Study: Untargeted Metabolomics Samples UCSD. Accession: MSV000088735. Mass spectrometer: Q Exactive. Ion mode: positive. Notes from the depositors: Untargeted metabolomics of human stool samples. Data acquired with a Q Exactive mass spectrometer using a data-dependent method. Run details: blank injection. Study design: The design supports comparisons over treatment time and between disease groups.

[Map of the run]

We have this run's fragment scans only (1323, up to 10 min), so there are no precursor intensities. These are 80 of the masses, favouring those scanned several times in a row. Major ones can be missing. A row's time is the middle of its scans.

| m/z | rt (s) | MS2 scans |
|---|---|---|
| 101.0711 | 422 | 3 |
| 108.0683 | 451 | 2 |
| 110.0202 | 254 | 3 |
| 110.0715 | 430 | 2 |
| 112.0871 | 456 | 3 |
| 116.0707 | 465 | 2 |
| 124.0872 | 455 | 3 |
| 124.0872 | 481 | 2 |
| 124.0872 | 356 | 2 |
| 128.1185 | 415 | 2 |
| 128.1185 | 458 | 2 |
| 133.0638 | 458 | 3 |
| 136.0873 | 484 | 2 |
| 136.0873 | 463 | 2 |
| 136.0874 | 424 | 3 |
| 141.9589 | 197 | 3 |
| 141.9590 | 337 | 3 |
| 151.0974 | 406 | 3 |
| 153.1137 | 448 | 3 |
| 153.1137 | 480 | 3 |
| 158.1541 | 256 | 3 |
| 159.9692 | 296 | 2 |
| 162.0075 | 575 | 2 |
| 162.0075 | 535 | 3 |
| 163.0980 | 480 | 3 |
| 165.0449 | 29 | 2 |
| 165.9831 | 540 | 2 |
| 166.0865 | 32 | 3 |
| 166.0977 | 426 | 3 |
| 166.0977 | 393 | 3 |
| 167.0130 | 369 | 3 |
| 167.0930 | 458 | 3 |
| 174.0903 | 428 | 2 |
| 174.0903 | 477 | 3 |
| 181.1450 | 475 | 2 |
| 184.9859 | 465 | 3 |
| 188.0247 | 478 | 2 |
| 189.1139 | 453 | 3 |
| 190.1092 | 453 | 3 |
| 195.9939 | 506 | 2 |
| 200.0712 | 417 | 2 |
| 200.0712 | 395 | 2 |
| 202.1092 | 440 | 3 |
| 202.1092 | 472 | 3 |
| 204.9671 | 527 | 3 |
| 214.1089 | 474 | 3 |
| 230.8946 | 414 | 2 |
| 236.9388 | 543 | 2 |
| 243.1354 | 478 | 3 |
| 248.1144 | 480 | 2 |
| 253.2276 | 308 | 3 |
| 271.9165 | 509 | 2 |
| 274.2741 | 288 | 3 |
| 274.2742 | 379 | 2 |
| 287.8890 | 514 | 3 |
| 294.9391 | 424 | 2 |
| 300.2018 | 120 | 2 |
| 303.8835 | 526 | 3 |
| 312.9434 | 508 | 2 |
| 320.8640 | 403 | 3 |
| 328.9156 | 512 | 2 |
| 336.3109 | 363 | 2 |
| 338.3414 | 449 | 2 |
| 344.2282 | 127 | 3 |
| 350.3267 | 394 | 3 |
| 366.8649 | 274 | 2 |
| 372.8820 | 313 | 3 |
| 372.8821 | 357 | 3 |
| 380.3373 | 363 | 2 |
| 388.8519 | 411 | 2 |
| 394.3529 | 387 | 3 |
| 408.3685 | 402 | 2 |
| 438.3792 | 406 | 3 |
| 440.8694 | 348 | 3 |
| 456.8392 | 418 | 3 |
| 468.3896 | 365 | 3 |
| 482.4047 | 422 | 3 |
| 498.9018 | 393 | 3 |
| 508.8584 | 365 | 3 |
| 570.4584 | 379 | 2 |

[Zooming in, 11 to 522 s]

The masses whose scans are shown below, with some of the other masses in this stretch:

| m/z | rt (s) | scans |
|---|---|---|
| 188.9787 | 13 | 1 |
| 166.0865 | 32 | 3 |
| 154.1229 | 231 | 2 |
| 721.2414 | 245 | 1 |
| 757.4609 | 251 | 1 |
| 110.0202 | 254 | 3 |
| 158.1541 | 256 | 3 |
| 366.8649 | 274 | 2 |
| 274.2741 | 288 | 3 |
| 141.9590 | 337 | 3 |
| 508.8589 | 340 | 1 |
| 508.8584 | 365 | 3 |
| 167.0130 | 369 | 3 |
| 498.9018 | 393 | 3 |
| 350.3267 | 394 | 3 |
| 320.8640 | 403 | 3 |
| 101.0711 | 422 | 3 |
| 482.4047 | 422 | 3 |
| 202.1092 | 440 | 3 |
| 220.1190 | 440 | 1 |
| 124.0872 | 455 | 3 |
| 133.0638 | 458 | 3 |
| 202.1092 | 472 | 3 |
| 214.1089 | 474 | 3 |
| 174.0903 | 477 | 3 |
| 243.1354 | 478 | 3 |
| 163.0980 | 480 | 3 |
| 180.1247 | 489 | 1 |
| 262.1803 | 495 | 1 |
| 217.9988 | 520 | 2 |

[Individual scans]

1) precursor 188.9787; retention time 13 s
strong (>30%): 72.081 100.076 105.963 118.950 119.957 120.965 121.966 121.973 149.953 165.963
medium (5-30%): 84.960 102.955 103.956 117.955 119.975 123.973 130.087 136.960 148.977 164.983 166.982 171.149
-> Reads as inorganic or metal-containing ion.

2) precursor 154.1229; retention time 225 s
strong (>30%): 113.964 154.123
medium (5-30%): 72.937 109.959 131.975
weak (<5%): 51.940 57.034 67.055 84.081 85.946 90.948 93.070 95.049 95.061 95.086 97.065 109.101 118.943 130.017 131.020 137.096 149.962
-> Reads as inorganic or metal-containing ion.

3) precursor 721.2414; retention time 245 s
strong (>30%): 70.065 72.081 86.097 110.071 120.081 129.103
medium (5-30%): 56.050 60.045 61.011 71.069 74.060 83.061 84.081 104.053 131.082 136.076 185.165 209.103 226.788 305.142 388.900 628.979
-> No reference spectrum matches. No confident formula.

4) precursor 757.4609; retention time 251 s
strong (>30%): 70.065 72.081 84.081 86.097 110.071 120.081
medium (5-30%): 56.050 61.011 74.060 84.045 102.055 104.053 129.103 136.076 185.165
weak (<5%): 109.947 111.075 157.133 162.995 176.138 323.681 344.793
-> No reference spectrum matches. No confident formula.

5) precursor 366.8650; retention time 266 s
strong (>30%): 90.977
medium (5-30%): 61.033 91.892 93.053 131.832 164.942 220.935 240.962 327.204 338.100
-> Reads as inorganic or metal-containing ion.

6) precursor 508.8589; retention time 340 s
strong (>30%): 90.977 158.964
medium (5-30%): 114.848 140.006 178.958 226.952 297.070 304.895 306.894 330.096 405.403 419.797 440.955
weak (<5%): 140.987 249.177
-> Reads as inorganic or metal-containing ion.

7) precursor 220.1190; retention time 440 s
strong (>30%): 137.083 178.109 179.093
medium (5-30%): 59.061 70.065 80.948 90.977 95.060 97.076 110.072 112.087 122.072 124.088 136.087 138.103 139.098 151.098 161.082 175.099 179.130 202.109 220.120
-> Best ion formula, uncertain: C10H14N5O+.
Peaks: 59.061: C2H7N2+ loss of C8H7N3O | 70.065: C4H8N+ loss of C6H6N4O | 95.060: C5H7N2+ loss of C5H7N3O | 97.076: C5H9N2+ loss of C5H5N3O | 110.072: C5H8N3+ loss of C5H6N2O | 112.087: C5H10N3+ loss of C5H4N2O | 122.072: C6H8N3+ loss of C4H6N2O | 124.088: C6H10N3+ loss of C4H4N2O | 136.087: C7H10N3+ loss of C3H4N2O | 137.083: C6H9N4+ loss of C4H5NO | 138.103: C7H12N3+ loss of C3H2N2O | 139.098: C6H11N4+ loss of C4H3NO | 151.098: C7H11N4+ loss of C3H3NO | 161.082: C8H9N4+ loss of C2H5NO | 175.099: C9H11N4+ loss of CH3NO | 178.109: C8H12N5+ loss of C2H2O | 179.093: C8H11N4O+ loss of C2H3N | 202.109: C10H12N5+ loss of H2O | 220.120: precursor

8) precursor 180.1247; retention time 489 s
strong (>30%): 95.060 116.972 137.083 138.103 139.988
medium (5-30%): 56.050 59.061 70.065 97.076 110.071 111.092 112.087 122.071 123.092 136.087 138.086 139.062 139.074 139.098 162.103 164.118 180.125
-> Best ion formula, uncertain: C8H14N5+.
Peaks: 56.050: C3H6N+ loss of C5H8N4 | 59.061: C2H7N2+ loss of C6H7N3 | 70.065: C4H8N+ loss of C4H6N4 | 95.060: C5H7N2+ loss of C3H7N3 | 97.076: C5H9N2+ loss of C3H5N3 | 110.071: C5H8N3+ loss of C3H6N2 | 111.092: C6H11N2+ loss of C2H3N3 | 112.087: C5H10N3+ loss of C3H4N2 | 122.071: C6H8N3+ loss of C2H6N2 | 123.092: C7H11N2+ loss of CH3N3 | 136.087: C7H10N3+ loss of CH4N2 | 137.083: C6H9N4+ loss of C2H5N | 138.103: C7H12N3+ loss of CH2N2 | 139.098: C6H11N4+ loss of C2H3N | 180.125: precursor

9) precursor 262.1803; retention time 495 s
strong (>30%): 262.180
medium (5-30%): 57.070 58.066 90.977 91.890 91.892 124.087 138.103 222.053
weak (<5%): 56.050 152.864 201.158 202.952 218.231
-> Composition C16H24NO2+; not identified further. A better scan would help confirm this.

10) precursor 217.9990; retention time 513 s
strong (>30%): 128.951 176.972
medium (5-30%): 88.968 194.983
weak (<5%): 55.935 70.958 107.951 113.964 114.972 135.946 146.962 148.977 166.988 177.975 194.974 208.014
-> Reads as inorganic or metal-containing ion.

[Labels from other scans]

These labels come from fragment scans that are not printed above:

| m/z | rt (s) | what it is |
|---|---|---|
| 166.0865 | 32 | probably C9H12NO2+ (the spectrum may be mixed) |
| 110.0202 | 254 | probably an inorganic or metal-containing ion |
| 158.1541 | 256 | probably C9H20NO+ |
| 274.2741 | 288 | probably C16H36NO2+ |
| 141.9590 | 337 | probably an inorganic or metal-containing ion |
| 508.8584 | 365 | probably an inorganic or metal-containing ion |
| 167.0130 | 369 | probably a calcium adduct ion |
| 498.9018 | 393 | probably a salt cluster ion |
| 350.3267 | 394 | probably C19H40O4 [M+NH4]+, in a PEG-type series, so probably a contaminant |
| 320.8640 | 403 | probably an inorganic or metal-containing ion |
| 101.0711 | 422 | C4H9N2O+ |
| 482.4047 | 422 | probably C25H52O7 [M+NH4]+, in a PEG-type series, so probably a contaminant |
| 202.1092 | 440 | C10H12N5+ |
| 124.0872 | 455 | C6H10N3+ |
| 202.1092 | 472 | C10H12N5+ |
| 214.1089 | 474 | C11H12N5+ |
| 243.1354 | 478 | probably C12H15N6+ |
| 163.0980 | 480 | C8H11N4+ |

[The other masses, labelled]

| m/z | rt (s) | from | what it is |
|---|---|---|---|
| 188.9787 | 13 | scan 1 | probably an inorganic or metal-containing ion |
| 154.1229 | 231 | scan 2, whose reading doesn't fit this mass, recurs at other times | no label (perhaps background, or a peak's tail) |
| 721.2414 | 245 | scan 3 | no label |
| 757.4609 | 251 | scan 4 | no label |
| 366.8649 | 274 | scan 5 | probably an inorganic or metal-containing ion |
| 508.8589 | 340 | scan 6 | probably an inorganic or metal-containing ion |
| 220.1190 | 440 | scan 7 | tentatively C10H14N5O+ |
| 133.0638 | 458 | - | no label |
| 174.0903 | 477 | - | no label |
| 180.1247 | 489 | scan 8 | tentatively C8H14N5+ |
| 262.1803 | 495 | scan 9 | probably C16H24NO2+ |
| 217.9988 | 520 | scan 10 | probably an inorganic or metal-containing ion |